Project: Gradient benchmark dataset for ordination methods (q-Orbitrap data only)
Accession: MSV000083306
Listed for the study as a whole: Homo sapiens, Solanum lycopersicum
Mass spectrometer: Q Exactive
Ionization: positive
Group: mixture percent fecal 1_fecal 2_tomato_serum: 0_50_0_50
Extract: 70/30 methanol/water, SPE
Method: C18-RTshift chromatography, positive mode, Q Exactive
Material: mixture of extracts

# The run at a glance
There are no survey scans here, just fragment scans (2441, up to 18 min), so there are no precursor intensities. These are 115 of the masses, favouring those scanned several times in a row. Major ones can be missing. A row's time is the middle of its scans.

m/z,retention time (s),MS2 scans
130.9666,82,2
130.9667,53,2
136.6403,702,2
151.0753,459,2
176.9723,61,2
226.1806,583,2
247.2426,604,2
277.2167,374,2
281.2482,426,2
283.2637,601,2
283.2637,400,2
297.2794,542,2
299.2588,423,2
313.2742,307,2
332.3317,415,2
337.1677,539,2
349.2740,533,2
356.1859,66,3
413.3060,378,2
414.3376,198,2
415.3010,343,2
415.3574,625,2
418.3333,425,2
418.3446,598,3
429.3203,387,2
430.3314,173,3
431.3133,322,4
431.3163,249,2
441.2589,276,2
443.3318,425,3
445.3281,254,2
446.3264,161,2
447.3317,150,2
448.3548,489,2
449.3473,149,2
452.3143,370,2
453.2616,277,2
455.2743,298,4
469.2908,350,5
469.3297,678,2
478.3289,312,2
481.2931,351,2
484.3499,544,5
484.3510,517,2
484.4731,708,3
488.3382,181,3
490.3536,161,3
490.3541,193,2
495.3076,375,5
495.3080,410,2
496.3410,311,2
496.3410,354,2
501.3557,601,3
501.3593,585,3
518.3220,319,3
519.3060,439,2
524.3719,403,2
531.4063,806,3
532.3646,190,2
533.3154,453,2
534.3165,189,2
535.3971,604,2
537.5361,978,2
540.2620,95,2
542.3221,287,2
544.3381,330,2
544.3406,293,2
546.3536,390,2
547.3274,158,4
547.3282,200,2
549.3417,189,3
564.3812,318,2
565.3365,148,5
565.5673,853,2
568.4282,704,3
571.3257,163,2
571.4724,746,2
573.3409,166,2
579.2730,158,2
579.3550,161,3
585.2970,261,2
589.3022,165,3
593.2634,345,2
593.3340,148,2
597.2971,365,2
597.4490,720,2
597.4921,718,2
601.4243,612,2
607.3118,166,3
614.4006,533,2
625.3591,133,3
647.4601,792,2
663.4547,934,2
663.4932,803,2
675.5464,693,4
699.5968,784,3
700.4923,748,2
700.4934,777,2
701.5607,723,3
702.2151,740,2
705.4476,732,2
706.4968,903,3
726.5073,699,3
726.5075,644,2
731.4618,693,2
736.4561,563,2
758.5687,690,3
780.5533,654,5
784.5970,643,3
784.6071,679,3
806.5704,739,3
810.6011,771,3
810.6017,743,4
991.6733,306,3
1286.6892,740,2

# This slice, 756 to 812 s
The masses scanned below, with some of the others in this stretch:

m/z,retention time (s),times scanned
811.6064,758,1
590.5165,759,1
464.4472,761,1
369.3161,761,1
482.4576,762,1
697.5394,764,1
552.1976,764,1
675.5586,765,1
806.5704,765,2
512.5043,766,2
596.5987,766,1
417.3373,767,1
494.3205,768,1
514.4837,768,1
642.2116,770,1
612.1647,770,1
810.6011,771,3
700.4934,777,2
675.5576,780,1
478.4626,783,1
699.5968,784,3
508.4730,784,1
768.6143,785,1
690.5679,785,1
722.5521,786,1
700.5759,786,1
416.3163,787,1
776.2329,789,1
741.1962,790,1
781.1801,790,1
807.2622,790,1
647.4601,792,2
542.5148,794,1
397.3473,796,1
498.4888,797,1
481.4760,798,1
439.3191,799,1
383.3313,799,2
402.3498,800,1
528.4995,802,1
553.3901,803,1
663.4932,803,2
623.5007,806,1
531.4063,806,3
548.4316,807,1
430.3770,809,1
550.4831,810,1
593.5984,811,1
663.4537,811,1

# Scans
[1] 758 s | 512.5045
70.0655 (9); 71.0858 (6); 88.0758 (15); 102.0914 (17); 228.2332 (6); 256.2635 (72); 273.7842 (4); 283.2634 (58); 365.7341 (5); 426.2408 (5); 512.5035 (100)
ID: The ion is C32H66NO3+. Estimated probability 0.99.
Assigned peaks:
512.5035 precursor
283.2634 C18H35O2+
256.2635 C16H34NO+
228.2332 C14H30NO+
102.0914 C5H12NO+
88.0758 C4H10NO+
71.0858 C5H11+
70.0655 C4H8N+

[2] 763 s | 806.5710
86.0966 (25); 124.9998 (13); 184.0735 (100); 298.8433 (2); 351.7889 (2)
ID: PC 38:6, C46H80NO8P, [M+H]+; phosphatidylcholine by its class-specific fragments.
Assigned peaks:
184.0735 C5H15NO4P+
124.9998 C2H6O4P+
86.0966 C5H12N+

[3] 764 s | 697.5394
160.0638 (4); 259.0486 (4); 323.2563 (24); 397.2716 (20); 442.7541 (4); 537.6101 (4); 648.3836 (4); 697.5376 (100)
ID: Ion C42H74NaO6+, likely [M+Na]+ of C42H74O6; structure open. This ion alone may not settle the call. Estimated probability 0.83.
Assigned peaks:
697.5376 precursor
397.2716 C24H38NaO3+
323.2563 C18H36NaO3+

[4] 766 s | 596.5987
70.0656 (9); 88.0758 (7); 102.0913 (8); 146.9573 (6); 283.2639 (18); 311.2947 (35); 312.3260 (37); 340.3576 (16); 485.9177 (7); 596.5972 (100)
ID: The ion is C38H78NO3+. Estimated probability 1.00.
Assigned peaks:
596.5972 precursor
340.3576 C22H46NO+
312.3260 C20H42NO+
311.2947 C20H39O2+
283.2639 C18H35O2+

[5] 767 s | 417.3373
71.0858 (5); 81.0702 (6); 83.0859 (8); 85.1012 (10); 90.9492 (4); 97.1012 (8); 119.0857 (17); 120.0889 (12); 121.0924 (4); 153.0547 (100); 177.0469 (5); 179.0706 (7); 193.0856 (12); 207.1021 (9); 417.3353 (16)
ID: The ion is C27H45O3+. Estimated probability 0.93.
Assigned peaks:
417.3353 precursor
207.1021 C12H15O3+
193.0856 C11H13O3+
179.0706 C10H11O3+
153.0547 C8H9O3+
119.0857 C9H11+
97.1012 C7H13+
85.1012 C6H13+
83.0859 C6H11+
81.0702 C6H9+
71.0858 C5H11+

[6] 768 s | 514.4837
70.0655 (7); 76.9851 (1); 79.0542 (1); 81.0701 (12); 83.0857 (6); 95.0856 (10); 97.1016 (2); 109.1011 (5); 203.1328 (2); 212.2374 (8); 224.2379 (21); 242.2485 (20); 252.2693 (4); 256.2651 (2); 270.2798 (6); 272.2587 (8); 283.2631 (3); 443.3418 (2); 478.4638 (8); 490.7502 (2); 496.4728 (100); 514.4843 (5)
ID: Ion C31H64NO4+, likely [M+H]+ of C31H63NO4; structure open. Estimated probability 0.98.
Assigned peaks:
514.4843 precursor
496.4728 C31H62NO3+ (loss of H2O)
478.4638 C31H60NO2+ (loss of 2 H2O)
272.2587 C16H34NO2+
270.2798 C17H36NO+
242.2485 C15H32NO+
224.2379 C15H30N+
212.2374 C14H30N+
109.1011 C8H13+
95.0856 C7H11+
83.0857 C6H11+
81.0701 C6H9+
70.0655 C4H8N+

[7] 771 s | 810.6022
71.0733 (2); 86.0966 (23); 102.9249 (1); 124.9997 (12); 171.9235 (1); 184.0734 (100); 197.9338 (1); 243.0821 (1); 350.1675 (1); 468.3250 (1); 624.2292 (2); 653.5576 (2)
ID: phosphatidylcholine; PC 38:4; C46H84NO8P; [M+H]+.
Assigned peaks:
184.0734 C5H15NO4P+
124.9997 C2H6O4P+
86.0966 C5H12N+

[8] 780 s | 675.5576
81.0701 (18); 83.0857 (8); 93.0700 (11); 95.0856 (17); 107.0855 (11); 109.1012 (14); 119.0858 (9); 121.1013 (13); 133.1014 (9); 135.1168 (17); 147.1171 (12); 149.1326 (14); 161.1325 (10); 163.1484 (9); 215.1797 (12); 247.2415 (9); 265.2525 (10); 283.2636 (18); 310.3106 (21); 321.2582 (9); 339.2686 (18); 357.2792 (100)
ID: The ion is C42H75O6+. Estimated probability 0.90.
Assigned peaks:
357.2792 C24H37O2+
339.2686 C24H35O+
321.2582 C24H33+
283.2636 C18H35O2+
265.2525 C18H33O+
247.2415 C18H31+
215.1797 C16H23+
163.1484 C12H19+
161.1325 C12H17+
149.1326 C11H17+
147.1171 C11H15+
135.1168 C10H15+
133.1014 C10H13+
119.0858 C9H11+
109.1012 C8H13+
107.0855 C8H11+
95.0856 C7H11+
93.0700 C7H9+
83.0857 C6H11+
81.0701 C6H9+

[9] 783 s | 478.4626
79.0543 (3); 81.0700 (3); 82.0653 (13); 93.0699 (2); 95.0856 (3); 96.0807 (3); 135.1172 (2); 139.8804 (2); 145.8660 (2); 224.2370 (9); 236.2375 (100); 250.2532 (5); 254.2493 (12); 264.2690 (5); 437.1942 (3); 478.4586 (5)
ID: Probably Cer 31:1;O2, C31H61NO3, as [M+H-H2O]+. Estimated probability 0.81.
Assigned peaks:
478.4586 precursor
264.2690 C18H34N+
250.2532 C17H32N+
236.2375 C16H30N+
224.2370 C15H30N+
82.0653 C5H8N+

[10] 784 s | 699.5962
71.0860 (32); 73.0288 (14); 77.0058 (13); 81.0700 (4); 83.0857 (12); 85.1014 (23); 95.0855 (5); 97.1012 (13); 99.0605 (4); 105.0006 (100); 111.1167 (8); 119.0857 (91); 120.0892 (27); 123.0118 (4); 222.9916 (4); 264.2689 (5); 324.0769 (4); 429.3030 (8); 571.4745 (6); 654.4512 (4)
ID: Best ion formula, uncertain: C42H83O5S+. Estimated probability 0.52.
Assigned peaks:
571.4745 C34H67O4S+
429.3030 C24H45O4S+
123.0118 C3H7O3S+
119.0857 C9H11+
111.1167 C8H15+
105.0006 C3H5O2S+
97.1012 C7H13+
95.0855 C7H11+
85.1014 C6H13+
83.0857 C6H11+
81.0700 C6H9+
77.0058 C2H5OS+
73.0288 C3H5O2+
71.0860 C5H11+
Chance of each structure for C42H82O5S [M+H]+:
0.10 octadecyl 3-(3-octadecoxy-3-oxopropyl)sulfinylpropanoate, CCCCCCCCCCCCCCCCCCOC(=O)CCS(=O)CCC(=O)OCCCCCCCCCCCCCCCCCC
0.05 CCCCCCCCCCCCCCCCCCOC(=O)CCSCCC(=O)OCCCCCCCCCCCCCCCCCCO (in silico)
0.85 something else

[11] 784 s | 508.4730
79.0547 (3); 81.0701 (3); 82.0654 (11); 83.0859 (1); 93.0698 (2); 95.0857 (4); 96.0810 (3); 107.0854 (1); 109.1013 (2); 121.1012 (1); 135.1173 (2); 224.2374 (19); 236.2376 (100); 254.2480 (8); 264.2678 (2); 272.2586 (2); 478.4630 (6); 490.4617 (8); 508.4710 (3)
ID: Ion C32H62NO3+, likely [M+H]+ of C32H61NO3; structure open. Estimated probability 0.99. Class: Sphingolipids.
Assigned peaks:
508.4710 precursor
490.4617 C32H60NO2+ (loss of H2O)
478.4630 C31H60NO2+ (loss of CH2O)
254.2480 C16H32NO+
236.2376 C16H30N+
224.2374 C15H30N+
95.0857 C7H11+
82.0654 C5H8N+

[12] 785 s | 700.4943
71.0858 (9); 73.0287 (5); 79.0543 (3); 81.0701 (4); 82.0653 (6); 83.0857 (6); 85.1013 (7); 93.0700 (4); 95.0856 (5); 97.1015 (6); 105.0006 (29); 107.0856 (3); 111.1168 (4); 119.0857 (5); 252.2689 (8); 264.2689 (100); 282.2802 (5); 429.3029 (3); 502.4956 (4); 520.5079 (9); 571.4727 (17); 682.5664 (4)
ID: Small ions: 119.0857 C9H11+, 97.1015 C7H13+, 85.1013 C6H13+, 83.0857 C6H11+, 82.0653 C5H8N+, 73.0287 C3H5O2+, 71.0858 C5H11+.

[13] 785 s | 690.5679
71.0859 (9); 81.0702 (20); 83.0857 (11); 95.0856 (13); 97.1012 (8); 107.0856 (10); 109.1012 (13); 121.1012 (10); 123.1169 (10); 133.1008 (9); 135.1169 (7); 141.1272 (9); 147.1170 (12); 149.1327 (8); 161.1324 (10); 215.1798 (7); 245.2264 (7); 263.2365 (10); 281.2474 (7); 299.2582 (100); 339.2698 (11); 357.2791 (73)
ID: Ion C42H76NO6+, likely [M+NH4]+ of C42H72O6; structure open. Estimated probability 0.75.
Assigned peaks:
357.2791 C24H37O2+
339.2698 C24H35O+
299.2582 C18H35O3+
281.2474 C18H33O2+
263.2365 C18H31O+
245.2264 C18H29+
215.1798 C16H23+
161.1324 C12H17+
149.1327 C11H17+
147.1170 C11H15+
141.1272 C9H17O+
135.1169 C10H15+
133.1008 C10H13+
123.1169 C9H15+
109.1012 C8H13+
107.0856 C8H11+
97.1012 C7H13+
95.0856 C7H11+
83.0857 C6H11+
81.0702 C6H9+
71.0859 C5H11+

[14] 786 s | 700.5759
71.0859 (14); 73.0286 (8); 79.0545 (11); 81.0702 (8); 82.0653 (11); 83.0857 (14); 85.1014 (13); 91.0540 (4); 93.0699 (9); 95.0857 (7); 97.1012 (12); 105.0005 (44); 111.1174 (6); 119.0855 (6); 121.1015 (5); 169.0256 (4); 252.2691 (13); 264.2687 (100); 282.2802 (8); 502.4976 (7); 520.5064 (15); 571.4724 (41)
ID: The fragments point to hexosylceramide: HexCer 18:1;O2/16:0, C40H77NO8, [M+H]+.
Assigned peaks:
571.4724 C37H63O4+
502.4976 C34H64NO+
282.2802 C18H36NO+
264.2687 C18H34N+
252.2691 C17H34N+
119.0855 C9H11+
111.1174 C8H15+
97.1012 C7H13+
95.0857 C7H11+
93.0699 C7H9+
91.0540 C7H7+
85.1014 C6H13+
83.0857 C6H11+
82.0653 C5H8N+
81.0702 C6H9+
79.0545 C6H7+
73.0286 C3H5O2+
71.0859 C5H11+

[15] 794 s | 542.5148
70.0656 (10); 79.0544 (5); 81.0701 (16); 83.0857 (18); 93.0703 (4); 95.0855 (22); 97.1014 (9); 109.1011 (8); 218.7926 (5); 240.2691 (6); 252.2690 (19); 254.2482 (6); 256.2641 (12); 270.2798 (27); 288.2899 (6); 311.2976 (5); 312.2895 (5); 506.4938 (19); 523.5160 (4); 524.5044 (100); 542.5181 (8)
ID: Ion C33H68NO4+, likely [M+H]+ of C33H67NO4; structure open. Estimated probability 0.97.
Assigned peaks:
542.5181 precursor
524.5044 C33H66NO3+ (loss of H2O)
506.4938 C33H64NO2+ (loss of 2 H2O)
312.2895 C19H38NO2+
288.2899 C17H38NO2+
270.2798 C17H36NO+
256.2641 C16H34NO+
254.2482 C16H32NO+
252.2690 C17H34N+
240.2691 C16H34N+
109.1011 C8H13+
97.1014 C7H13+
95.0855 C7H11+
83.0857 C6H11+
81.0701 C6H9+
79.0544 C6H7+
70.0656 C4H8N+

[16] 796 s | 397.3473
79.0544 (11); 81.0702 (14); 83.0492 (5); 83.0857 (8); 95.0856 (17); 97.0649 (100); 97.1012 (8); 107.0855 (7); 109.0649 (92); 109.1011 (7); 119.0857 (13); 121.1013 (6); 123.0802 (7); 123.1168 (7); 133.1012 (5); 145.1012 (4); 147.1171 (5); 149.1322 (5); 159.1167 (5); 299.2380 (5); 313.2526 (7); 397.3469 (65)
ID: Ion C28H45O+, likely [M+H]+ of C28H44O; structure open. Estimated probability 0.96. Class: Steroids and steroid derivatives.
Assigned peaks:
397.3469 precursor
313.2526 C22H33O+ (loss of C6H12)
299.2380 C21H31O+ (loss of C7H14)
159.1167 C12H15+
149.1322 C11H17+
147.1171 C11H15+
133.1012 C10H13+
123.1168 C9H15+
123.0802 C8H11O+
119.0857 C9H11+
109.1011 C8H13+
109.0649 C7H9O+
107.0855 C8H11+
97.1012 C7H13+
97.0649 C6H9O+
95.0856 C7H11+
83.0857 C6H11+
83.0492 C5H7O+
81.0702 C6H9+
79.0544 C6H7+

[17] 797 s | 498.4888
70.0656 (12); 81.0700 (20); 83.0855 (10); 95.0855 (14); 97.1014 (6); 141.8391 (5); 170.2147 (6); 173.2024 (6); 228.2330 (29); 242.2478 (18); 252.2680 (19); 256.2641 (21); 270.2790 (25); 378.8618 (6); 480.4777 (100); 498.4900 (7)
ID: Ion C31H64NO3+, likely [M+H]+ of C31H63NO3; structure open. Estimated probability 0.96. Class: Sphingolipids.
Assigned peaks:
498.4900 precursor
480.4777 C31H62NO2+ (loss of H2O)
270.2790 C17H36NO+
256.2641 C16H34NO+
252.2680 C17H34N+
242.2478 C15H32NO+
228.2330 C14H30NO+
97.1014 C7H13+
95.0855 C7H11+
83.0855 C6H11+
81.0700 C6H9+
70.0656 C4H8N+

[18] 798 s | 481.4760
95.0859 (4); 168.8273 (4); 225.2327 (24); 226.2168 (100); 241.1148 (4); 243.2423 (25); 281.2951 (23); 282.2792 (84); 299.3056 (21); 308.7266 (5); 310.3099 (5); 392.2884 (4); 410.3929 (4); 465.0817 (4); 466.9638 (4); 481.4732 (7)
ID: Ion C30H61N2O2+, likely [M+H]+ of C30H60N2O2; structure open. Estimated probability 0.95.
Assigned peaks:
481.4732 precursor
310.3099 C20H40NO+
299.3056 C18H39N2O+
282.2792 C18H36NO+
281.2951 C18H37N2+
226.2168 C14H28NO+
225.2327 C14H29N2+
95.0859 C7H11+
Chance of each structure for C30H60N2O2 [M+H]+:
0.18 CCCCCCCCCCCCCCCC(=O)NCCNC(=O)CCCCCCCCCCC (in silico)
0.82 something else

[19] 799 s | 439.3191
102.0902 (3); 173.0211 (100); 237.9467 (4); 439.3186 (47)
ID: Best ion formula, uncertain: C27H44NaO3+. Estimated probability 0.51.
Assigned peaks:
439.3186 precursor
173.0211 C8H6NaO3+

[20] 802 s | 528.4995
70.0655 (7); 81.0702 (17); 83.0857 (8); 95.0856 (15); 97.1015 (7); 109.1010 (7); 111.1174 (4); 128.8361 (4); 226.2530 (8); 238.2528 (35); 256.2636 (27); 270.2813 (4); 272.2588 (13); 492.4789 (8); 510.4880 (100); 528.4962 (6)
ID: Ion C32H66NO4+, likely [M+H]+ of C32H65NO4; structure open. Estimated probability 0.97.
Assigned peaks:
528.4962 precursor
510.4880 C32H64NO3+ (loss of H2O)
492.4789 C32H62NO2+ (loss of 2 H2O)
272.2588 C16H34NO2+
256.2636 C16H34NO+
238.2528 C16H32N+
226.2530 C15H32N+
109.1010 C8H13+
97.1015 C7H13+
95.0856 C7H11+
83.0857 C6H11+
81.0702 C6H9+
70.0655 C4H8N+

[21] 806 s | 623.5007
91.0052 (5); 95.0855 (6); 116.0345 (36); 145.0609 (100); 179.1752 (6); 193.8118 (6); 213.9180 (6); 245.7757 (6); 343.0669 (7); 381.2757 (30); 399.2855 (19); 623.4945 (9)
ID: Candidate ion formulas, none certain: C36H67N2O6+, score 0.75. Under C36H67N2O6+: assigned product ions: 399.2855 C21H39N2O5+, 381.2757 C21H37N2O4+, 145.0609 C5H9N2O3+, 116.0345 C4H6NO3+, 95.0855 C7H11+.

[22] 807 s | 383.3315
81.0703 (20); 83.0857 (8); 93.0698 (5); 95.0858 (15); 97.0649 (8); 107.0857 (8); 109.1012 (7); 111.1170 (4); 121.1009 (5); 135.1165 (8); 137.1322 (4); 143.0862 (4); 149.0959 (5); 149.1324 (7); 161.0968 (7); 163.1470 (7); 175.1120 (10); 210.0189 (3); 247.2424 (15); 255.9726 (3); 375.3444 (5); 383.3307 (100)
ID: C27H42O, [M+H]+: Cholest-4,6-Dien-3-One or an isomer (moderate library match). CC(C)CCCC(C)C1CCC2C3C=CC4=CC(=O)CCC4(C)C3CCC12C The isomer CC(C)CCCC(C)C1CCC2C3=CC=C4CC(=O)CCC4(C)C3CCC21C fits about as well.
Assigned peaks:
383.3307 precursor
247.2424 C18H31+
175.1120 C12H15O+
161.0968 C11H13O+
149.1324 C11H17+
149.0959 C10H13O+
137.1322 C10H17+
135.1165 C10H15+
109.1012 C8H13+
107.0857 C8H11+
97.0649 C6H9O+
95.0858 C7H11+
83.0857 C6H11+
81.0703 C6H9+

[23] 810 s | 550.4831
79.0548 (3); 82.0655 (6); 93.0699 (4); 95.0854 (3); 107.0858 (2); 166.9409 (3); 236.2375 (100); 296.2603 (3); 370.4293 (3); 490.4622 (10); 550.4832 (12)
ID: A weak lead: Cer 34:3;O3, C34H63NO4, [M+H]+. Estimated probability 0.62.
Assigned peaks:
550.4832 precursor
490.4622 C32H60NO2+ (loss of C2H4O2)
236.2375 C16H30N+
82.0655 C5H8N+

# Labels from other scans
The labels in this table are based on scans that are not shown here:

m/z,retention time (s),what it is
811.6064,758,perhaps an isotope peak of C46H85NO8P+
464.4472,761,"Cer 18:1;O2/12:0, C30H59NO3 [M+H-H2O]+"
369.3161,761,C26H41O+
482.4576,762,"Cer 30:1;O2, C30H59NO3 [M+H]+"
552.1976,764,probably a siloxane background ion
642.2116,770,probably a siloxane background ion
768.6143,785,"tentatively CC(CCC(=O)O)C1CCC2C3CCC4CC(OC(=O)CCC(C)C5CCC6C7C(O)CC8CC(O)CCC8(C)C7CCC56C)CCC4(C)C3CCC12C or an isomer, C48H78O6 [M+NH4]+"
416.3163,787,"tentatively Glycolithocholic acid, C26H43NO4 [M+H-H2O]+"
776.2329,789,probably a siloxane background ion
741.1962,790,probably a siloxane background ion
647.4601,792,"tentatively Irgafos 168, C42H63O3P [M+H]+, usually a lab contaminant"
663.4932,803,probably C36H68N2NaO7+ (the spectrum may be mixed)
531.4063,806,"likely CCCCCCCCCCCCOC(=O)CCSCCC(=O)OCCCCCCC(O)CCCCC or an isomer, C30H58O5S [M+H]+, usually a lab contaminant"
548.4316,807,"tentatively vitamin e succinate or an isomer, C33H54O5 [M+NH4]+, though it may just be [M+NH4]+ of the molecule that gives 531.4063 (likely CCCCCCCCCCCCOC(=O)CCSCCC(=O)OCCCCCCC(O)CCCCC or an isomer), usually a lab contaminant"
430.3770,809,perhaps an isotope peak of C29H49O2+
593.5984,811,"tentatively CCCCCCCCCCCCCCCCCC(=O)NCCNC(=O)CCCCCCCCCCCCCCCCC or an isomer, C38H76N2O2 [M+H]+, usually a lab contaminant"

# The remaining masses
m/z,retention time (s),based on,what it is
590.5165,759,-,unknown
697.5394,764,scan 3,probably C42H74O6 [M+Na]+
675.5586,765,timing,probably [M+H]+ of the molecule that gives 697.5394 (C42H74O6)
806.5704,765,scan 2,"PC 38:6, C46H80NO8P [M+H]+"
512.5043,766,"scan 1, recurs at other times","C32H66NO3+ (perhaps background, or a peak's tail)"
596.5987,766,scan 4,C38H78NO3+
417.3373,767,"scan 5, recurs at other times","C27H45O3+ (perhaps background, or a peak's tail)"
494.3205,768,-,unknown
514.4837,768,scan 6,probably C31H63NO4 [M+H]+
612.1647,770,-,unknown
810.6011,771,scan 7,"PC 38:4, C46H84NO8P [M+H]+"
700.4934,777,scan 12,unknown
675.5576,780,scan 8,C42H75O6+
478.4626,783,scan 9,"likely Cer 31:1;O2, C31H61NO3 [M+H-H2O]+"
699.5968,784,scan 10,tentatively C42H83O5S+
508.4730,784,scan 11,probably C32H61NO3 [M+H]+
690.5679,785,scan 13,probably C42H72O6 [M+NH4]+
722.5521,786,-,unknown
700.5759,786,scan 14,"HexCer 18:1;O2/16:0, C40H77NO8 [M+H]+"
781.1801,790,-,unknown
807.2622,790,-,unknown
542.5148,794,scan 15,probably C33H67NO4 [M+H]+
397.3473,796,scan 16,probably C28H44O [M+H]+
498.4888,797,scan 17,probably C31H63NO3 [M+H]+
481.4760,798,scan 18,probably C30H60N2O2 [M+H]+
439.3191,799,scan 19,tentatively C27H44NaO3+
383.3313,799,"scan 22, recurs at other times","tentatively Cholest-4,6-Dien-3-One or an isomer, C27H42O [M+H]+ (perhaps background, or a peak's tail)"
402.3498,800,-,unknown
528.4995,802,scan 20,probably C32H65NO4 [M+H]+
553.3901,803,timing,"probably [M+Na]+ of the molecule that gives 531.4063 (likely CCCCCCCCCCCCOC(=O)CCSCCC(=O)OCCCCCCC(O)CCCCC or an isomer), usually a lab contaminant"
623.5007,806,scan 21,unknown
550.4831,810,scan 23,"tentatively Cer 34:3;O3, C34H63NO4 [M+H]+"
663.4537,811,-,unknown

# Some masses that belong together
- At 764 s, 2 masses probably come from one molecule, C42H74O6: 697.5394 [M+Na]+ and 675.5586 [M+H]+.
- At 806 s, 2 masses probably come from one molecule, likely CCCCCCCCCCCCOC(=O)CCSCCC(=O)OCCCCCCC(O)CCCCC or an isomer (C30H58O5S), usually a lab contaminant: 531.4063 [M+H]+ and 553.3901 [M+Na]+.